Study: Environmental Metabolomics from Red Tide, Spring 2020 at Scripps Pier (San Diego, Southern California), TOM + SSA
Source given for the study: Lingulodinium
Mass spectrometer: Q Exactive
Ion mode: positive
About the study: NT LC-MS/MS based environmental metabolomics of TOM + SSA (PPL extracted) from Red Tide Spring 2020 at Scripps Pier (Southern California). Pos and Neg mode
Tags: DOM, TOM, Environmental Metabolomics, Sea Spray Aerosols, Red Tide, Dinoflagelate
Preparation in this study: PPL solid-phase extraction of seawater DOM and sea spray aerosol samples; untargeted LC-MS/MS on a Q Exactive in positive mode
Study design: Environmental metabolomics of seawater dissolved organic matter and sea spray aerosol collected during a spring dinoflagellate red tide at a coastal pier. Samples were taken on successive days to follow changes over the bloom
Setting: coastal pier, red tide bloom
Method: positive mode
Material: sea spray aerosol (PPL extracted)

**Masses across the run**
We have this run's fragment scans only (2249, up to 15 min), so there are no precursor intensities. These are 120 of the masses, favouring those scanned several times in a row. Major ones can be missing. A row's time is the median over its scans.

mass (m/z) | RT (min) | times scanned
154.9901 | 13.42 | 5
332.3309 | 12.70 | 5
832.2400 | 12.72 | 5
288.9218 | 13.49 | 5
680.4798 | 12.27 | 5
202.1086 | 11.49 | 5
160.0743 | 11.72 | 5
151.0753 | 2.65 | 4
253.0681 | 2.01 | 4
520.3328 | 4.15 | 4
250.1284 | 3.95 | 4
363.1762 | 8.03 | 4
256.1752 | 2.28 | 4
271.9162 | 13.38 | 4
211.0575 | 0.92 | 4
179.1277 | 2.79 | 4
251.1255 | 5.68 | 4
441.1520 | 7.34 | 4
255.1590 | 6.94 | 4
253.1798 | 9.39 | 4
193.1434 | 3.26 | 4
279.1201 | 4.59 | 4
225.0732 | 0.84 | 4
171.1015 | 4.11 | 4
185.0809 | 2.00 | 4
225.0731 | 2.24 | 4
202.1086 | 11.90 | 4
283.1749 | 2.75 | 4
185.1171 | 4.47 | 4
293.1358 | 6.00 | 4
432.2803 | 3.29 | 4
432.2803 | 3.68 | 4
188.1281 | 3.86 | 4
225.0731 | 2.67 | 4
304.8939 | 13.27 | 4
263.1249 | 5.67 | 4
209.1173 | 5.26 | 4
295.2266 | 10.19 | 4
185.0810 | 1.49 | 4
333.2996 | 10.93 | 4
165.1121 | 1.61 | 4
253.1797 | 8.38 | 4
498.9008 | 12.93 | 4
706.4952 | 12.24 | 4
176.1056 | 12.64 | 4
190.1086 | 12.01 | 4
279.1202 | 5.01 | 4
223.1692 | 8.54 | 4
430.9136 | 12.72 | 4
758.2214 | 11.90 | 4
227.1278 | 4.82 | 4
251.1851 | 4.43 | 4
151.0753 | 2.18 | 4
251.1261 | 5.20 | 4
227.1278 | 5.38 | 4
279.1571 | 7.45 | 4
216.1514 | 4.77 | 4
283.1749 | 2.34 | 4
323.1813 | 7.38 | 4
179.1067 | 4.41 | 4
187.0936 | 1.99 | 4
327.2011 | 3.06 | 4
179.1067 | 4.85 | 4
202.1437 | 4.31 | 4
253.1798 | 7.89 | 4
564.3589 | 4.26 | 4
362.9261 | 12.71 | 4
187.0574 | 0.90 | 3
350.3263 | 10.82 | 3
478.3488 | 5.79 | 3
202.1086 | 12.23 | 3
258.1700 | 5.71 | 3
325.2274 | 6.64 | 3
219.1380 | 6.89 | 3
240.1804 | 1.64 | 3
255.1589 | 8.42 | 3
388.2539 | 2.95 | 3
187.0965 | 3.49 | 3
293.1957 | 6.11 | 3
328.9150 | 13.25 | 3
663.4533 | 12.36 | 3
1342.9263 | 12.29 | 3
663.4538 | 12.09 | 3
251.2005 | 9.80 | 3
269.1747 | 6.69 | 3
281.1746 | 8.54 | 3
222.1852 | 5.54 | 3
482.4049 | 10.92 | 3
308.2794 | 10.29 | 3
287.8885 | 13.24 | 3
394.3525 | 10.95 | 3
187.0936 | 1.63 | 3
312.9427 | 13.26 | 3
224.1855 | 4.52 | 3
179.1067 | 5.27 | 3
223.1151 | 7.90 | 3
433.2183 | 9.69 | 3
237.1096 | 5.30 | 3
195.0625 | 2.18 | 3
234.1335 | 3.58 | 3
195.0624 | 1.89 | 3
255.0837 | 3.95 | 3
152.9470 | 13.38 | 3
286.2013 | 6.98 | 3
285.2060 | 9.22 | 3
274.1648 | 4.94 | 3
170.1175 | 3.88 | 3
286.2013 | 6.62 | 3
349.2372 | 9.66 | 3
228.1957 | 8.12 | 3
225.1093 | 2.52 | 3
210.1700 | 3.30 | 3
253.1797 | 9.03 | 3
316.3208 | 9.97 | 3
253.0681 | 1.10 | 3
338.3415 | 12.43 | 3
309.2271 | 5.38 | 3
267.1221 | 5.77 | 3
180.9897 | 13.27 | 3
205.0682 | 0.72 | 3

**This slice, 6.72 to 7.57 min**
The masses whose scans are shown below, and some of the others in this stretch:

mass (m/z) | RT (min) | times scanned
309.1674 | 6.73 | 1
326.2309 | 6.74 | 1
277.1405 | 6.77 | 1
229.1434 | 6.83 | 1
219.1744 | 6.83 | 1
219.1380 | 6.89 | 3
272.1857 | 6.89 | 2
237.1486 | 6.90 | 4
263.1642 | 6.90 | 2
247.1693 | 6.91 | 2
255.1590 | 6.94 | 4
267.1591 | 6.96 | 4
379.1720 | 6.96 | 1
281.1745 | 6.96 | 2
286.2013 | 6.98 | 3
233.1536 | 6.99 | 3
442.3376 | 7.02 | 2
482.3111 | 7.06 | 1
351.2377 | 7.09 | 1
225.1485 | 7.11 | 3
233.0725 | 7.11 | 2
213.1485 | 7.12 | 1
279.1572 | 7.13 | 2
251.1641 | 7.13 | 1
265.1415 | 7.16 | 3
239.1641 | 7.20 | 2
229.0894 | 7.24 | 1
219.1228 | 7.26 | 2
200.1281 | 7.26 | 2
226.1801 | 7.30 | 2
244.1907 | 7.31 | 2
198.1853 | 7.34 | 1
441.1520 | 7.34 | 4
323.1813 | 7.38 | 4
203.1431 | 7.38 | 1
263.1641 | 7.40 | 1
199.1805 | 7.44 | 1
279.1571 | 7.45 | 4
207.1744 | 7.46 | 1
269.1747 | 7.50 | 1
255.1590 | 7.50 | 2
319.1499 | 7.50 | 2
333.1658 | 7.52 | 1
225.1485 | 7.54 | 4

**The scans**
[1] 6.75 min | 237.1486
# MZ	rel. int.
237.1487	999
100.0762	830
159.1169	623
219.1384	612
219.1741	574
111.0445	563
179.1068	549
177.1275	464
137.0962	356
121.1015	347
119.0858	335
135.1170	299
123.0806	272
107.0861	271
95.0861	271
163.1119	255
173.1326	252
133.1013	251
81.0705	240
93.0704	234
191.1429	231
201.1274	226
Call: Precursor loses H2O to 219.1384, CH2O2 to 191.1429, C2H4O2 to 177.1275, CH2O2 + H2O to 173.1326. Assigned ions: 219.1384 C14H19O2+, 179.1068 C11H15O2+, 159.1169 C12H15+, 111.0445 C6H7O2+. Likely formula C14H20O3 ([M+H]+, ion C14H21O3+).
Structure candidates for C14H20O3 [M+H]+, most likely first: CC(=O)C=C(C)C12OOC(C=C1C)CC2(C)C (10%) | not listed (90%)

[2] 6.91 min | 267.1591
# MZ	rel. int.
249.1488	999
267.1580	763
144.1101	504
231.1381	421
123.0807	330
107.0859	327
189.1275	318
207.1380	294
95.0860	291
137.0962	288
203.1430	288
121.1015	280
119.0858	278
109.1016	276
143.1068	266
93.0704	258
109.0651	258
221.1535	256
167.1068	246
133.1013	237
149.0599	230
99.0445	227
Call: Precursor loses H2O to 249.1488, 2 H2O to 231.1381, C2H4O2 to 207.1380, CH2O2 + H2O to 203.1430. Small ions: 137.0962 C9H13O+, 119.0858 C9H11+, 109.1016 C8H13+, 107.0859 C8H11+, 95.0860 C7H11+. No confident formula. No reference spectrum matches.

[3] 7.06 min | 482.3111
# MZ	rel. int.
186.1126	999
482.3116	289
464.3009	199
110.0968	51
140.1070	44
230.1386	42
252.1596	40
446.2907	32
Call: Fragment formulas: 464.3009 C26H42NO6+, 252.1596 C14H22NO3+, 230.1386 C11H20NO4+, 186.1126 C9H16NO3+, 140.1070 C8H14NO+, 110.0968 C7H12N+. Ion formula C26H44NO7+; adduct and structure open.

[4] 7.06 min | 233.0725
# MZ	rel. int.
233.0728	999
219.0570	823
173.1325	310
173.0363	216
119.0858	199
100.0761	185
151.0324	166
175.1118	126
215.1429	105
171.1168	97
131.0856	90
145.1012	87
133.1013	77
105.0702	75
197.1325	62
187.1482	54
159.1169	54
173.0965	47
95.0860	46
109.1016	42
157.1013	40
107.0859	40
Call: Tentatively [methoxy(phenyl)phosphoryl]benzene, COP(=O)(c1ccccc1)c1ccccc1 (C13H13O2P, [M+H]+).

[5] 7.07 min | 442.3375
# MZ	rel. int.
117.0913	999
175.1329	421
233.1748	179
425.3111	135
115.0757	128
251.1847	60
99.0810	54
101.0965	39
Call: Precursor loses NH3 to 425.3111. Fragments: 425.3111 C21H45O8+, 233.1748 C12H25O4+, 175.1329 C9H19O3+, 117.0913 C6H13O2+. Likely PPG (7), CC(O)COC(C)COC(C)COC(C)COC(C)COC(C)COC(C)CO (C21H44O8, [M+NH4]+). Class: Organooxygen compounds.
Structure candidates for C21H44O8 [M+NH4]+, most likely first: PPG (7), CC(O)COC(C)COC(C)COC(C)COC(C)COC(C)COC(C)CO (76%) | CC(O)COCC(C)OCC(C)OCC(C)OCC(C)OCC(C)OCC(C)O (4%) | not listed (20%)

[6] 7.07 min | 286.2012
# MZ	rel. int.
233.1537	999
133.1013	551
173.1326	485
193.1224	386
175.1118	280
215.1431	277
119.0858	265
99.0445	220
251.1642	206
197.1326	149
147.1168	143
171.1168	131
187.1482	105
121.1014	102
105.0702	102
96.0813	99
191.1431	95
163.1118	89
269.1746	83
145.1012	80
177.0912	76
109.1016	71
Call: Assigned ions: 233.1537 C15H21O2+, 193.1224 C12H17O2+, 173.1326 C13H17+. Ion formula C15H28NO4+; adduct and structure open.

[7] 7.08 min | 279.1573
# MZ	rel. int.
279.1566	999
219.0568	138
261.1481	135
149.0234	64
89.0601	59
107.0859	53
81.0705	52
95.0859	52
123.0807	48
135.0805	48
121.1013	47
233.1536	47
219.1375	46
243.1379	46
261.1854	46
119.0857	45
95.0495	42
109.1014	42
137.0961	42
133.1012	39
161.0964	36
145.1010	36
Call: Precursor loses H2O to 261.1481, 2 H2O to 243.1379, C2H4O2 to 219.1375. Small ions: 119.0857 C9H11+, 107.0859 C8H11+, 95.0859 C7H11+, 89.0601 C4H9O2+, 81.0705 C6H9+. Possible markers: 89.0601 (polyethylene glycol unit). No confident formula. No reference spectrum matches.

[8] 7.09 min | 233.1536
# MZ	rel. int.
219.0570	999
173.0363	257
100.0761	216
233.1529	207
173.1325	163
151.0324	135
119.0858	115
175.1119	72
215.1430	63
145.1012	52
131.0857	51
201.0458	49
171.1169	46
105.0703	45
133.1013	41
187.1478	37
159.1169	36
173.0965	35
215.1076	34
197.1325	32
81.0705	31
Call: Precursor loses C2H4O2 to 173.1325. Ion formula C15H21O2+; adduct and structure open.

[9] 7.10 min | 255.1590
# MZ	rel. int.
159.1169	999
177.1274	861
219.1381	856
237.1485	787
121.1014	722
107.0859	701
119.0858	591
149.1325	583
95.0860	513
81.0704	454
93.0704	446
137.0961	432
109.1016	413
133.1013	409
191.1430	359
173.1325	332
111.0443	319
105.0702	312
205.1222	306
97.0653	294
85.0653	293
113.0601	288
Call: Precursor loses H2O to 237.1485, 2 H2O to 219.1381, CH2O2 + H2O to 191.1430, C6H10O4 to 109.1016. Likely formula C14H22O4 ([M+H]+, ion C14H23O4+).

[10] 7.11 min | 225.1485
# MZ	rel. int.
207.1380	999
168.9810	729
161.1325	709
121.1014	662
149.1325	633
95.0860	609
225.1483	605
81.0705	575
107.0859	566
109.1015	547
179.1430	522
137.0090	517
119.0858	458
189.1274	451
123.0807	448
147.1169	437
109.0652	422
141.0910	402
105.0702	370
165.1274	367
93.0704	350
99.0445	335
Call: Precursor loses H2O to 207.1380, 2 H2O to 189.1274, CH2O2 to 179.1430, CH2O2 + H2O to 161.1325. Assigned product ions: 207.1380 C13H19O2+, 161.1325 C12H17+, 149.1325 C11H17+, 107.0859 C8H11+, 95.0860 C7H11+, 81.0705 C6H9+. Likely formula C13H20O3 ([M+H]+, ion C13H21O3+).

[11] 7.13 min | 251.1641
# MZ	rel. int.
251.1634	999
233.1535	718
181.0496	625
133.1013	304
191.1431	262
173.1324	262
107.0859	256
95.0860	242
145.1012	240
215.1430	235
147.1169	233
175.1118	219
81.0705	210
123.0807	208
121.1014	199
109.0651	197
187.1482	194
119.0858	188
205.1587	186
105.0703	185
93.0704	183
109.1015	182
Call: Precursor loses H2O to 233.1535, 2 H2O to 215.1430, C2H4O2 to 191.1431, CH2O2 + H2O to 187.1482. Likely formula C15H22O3 ([M+H]+, ion C15H23O3+).

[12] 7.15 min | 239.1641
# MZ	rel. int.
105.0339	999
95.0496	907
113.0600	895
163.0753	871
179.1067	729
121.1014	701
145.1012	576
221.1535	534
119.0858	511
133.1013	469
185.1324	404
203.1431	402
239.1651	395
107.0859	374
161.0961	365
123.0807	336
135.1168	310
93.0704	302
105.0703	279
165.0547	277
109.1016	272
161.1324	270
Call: Assigned product ions: 113.0600 C6H9O2+, 95.0496 C6H7O+. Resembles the [M+H]+ spectrum of 7-methylidene-10-oxo-4-propan-2-ylundec-5-enoic acid (C=C(C=CC(CCC(=O)O)C(C)C)CCC(C)=O, m/z 253.1798); the precursor differs by -CH2. Ion C14H23O3+, neutral C14H22O3. Treat the relationship as a lead only.

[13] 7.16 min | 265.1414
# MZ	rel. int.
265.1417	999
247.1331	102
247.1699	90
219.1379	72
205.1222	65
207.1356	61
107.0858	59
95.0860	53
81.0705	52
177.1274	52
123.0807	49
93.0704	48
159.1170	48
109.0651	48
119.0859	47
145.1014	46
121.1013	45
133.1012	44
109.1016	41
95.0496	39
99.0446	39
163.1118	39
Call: Best ion formula, uncertain: C13H22NaO4+. This ion alone may not settle the call.

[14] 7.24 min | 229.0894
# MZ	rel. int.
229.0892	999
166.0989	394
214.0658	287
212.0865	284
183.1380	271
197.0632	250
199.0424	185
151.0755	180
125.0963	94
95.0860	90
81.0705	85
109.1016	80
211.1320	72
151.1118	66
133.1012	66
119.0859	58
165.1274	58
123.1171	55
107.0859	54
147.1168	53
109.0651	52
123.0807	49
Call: Peaks explained: 199.0424 C9H11O3S+, 197.0632 C10H13O2S+. Likely formula C11H16O3S ([M+H]+, ion C11H17O3S+). Class: Benzene and substituted derivatives.

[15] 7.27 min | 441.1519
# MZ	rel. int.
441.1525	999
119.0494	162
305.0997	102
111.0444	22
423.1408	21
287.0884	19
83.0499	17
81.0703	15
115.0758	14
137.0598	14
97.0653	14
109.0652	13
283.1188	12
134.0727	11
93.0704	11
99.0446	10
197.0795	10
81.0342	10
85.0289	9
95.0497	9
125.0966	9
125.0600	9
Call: Assigned product ions: 305.0997 C14H18NaO6+, 119.0494 C8H7O+. Likely formula C22H26O8 ([M+Na]+, ion C22H26NaO8+). Class: Benzene and substituted derivatives.

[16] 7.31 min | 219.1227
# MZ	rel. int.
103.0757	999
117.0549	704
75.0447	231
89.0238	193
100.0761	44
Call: Fragment formulas: 117.0549 C5H9O3+, 103.0757 C5H11O2+. Likely formula C10H18O5 ([M+H]+, ion C10H19O5+).
Structure candidates for C10H18O5 [M+H]+, most likely first: diethyl 2-ethoxy-2-methylpropanedioate, CCOC(=O)C(C)(OCC)C(=O)OCC (8%) | ethyl 4,4-diethoxy-2-oxobutanoate, CCOC(=O)C(=O)CC(OCC)OCC (7%) | ethyl 4,4-diethoxy-3-oxobutanoate, CCOC(=O)CC(=O)C(OCC)OCC (4%) | not listed (81%)

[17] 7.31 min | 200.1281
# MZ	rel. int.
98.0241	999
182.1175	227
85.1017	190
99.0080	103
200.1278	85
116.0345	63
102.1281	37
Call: Ion formula C10H18NO3+; adduct and structure open. Class: Fatty Acyls.

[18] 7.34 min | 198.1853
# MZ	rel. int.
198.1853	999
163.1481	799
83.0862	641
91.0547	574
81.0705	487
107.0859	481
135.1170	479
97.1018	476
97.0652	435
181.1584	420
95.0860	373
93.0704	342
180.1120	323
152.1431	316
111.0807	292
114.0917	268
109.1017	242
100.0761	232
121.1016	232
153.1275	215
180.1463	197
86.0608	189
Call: Fragment formulas: 163.1481 C12H19+, 135.1170 C10H15+, 107.0859 C8H11+, 91.0547 C7H7+, 83.0862 C6H11+, 81.0705 C6H9+. Ion formula C12H24NO+; adduct and structure open.

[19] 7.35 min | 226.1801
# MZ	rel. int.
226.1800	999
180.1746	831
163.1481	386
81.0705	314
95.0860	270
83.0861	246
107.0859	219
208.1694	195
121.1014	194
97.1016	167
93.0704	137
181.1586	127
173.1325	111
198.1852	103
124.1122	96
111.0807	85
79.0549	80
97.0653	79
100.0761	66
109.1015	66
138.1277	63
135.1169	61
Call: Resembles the [M+H-H2O]+ spectrum of Brassylic acid (O=C(O)CCCCCCCCCCCC(=O)O, m/z 227.1642); the precursor differs by +HN -O. Ion formula C13H24NO2+. Suggests O replaced by NH (such as acid to amide). The formula is firmer than the structure.

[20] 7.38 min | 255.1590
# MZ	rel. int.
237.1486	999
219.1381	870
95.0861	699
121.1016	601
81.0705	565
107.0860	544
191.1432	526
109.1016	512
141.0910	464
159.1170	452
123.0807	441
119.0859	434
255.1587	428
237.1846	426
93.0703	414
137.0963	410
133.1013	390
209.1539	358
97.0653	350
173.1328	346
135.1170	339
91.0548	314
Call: Ion formula C14H23O4+; adduct and structure open.

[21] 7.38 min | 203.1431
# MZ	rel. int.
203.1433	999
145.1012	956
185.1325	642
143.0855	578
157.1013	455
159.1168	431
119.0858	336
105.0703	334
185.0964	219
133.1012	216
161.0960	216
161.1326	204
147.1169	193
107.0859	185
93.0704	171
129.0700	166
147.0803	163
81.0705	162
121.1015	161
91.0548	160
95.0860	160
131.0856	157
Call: Assigned product ions: 185.1325 C14H17+, 145.1012 C11H13+. Ion formula C14H19O+; adduct and structure open.

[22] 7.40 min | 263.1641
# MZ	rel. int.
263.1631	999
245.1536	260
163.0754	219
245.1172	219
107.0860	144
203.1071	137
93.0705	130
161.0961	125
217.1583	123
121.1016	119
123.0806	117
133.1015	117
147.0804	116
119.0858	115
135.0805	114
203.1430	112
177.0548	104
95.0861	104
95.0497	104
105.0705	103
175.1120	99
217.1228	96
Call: Ion formula C16H23O3+; adduct and structure open.

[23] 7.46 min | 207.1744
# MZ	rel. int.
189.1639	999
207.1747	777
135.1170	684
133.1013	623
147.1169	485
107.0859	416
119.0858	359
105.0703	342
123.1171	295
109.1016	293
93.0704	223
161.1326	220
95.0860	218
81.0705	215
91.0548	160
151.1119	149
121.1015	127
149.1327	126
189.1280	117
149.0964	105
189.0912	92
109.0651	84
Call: Ion formula C14H23O+; adduct and structure open.

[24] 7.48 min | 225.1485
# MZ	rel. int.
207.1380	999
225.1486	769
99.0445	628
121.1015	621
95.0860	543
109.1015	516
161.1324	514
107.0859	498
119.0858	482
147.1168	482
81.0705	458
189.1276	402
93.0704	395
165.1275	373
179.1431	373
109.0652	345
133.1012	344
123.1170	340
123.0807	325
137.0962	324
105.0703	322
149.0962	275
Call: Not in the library, but it fragments like Walleminone (C=C1CC(O)C(O)C(C)C(=O)CC2C1CC2(C)C) offset by -28.0313 = -C2H4. That gives C13H20O3 ([M+H]+). The link is tentative.

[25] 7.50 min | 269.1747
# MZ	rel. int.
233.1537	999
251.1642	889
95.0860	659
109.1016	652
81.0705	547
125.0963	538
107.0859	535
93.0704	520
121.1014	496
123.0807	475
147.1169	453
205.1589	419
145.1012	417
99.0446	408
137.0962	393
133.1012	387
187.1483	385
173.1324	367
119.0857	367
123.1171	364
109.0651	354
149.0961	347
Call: Ion formula C15H25O4+; adduct and structure open.

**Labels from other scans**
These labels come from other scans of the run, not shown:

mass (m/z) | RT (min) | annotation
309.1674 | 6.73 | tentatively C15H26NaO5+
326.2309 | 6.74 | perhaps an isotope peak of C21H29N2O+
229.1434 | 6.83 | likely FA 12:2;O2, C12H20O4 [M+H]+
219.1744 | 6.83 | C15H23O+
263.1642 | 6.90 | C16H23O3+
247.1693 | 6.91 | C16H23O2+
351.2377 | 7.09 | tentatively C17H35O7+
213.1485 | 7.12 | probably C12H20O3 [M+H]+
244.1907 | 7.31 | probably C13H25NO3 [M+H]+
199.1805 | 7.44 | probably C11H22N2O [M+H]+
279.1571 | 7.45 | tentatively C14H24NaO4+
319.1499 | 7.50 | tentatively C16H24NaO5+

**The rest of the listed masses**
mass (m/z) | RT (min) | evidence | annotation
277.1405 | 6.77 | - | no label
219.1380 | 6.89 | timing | probably [M+H-2H2O]+ of the molecule that gives 255.1590 (C14H22O4)
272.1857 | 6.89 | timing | probably [M+NH4]+ of the molecule that gives 255.1590 (C14H22O4)
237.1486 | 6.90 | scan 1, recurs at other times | probably C14H20O3 [M+H]+ (perhaps background, or a peak's tail)
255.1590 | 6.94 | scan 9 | probably C14H22O4 [M+H]+
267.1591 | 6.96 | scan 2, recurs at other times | no label (perhaps background, or a peak's tail)
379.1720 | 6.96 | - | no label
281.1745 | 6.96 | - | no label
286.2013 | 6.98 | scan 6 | C15H28NO4+
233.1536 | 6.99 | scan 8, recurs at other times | probably C15H21O2+ (perhaps background, or a peak's tail)
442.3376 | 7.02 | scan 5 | likely PPG (7), C21H44O8 [M+NH4]+, usually a lab contaminant
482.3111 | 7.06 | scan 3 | C26H44NO7+
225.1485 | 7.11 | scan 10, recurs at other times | probably C13H20O3 [M+H]+ (perhaps background, or a peak's tail)
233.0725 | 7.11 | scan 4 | tentatively [methoxy(phenyl)phosphoryl]benzene, C13H13O2P [M+H]+, usually a lab contaminant
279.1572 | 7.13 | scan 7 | no label
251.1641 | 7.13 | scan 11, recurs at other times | probably C15H22O3 [M+H]+ (perhaps background, or a peak's tail)
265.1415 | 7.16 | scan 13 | tentatively C13H22NaO4+
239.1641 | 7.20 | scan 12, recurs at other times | probably C14H22O3 [M+H]+ (perhaps background, or a peak's tail)
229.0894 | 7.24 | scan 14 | probably C11H16O3S [M+H]+
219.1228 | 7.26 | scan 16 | probably C10H18O5 [M+H]+
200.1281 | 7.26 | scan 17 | C10H18NO3+
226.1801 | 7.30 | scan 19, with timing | probably [M+H-H2O]+ of the molecule that gives 244.1907 (C13H25NO3)
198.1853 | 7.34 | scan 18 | C12H24NO+
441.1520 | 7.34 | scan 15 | probably C22H26O8 [M+Na]+
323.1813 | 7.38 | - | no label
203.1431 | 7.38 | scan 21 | C14H19O+
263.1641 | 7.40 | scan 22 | C16H23O3+
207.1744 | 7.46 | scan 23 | C14H23O+
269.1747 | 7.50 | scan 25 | C15H25O4+
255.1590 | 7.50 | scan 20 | C14H23O4+
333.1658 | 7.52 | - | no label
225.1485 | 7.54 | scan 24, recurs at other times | probably C13H20O3 [M+H]+ (perhaps background, or a peak's tail)

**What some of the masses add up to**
- At 6.94 min, 3 masses probably come from one molecule, C14H22O4: 255.1590 [M+H]+, 272.1857 [M+NH4]+ and 219.1380 [M+H-2H2O]+.
- At 7.31 min, 2 masses probably come from one molecule, C13H25NO3: 244.1907 [M+H]+ and 226.1801 [M+H-H2O]+.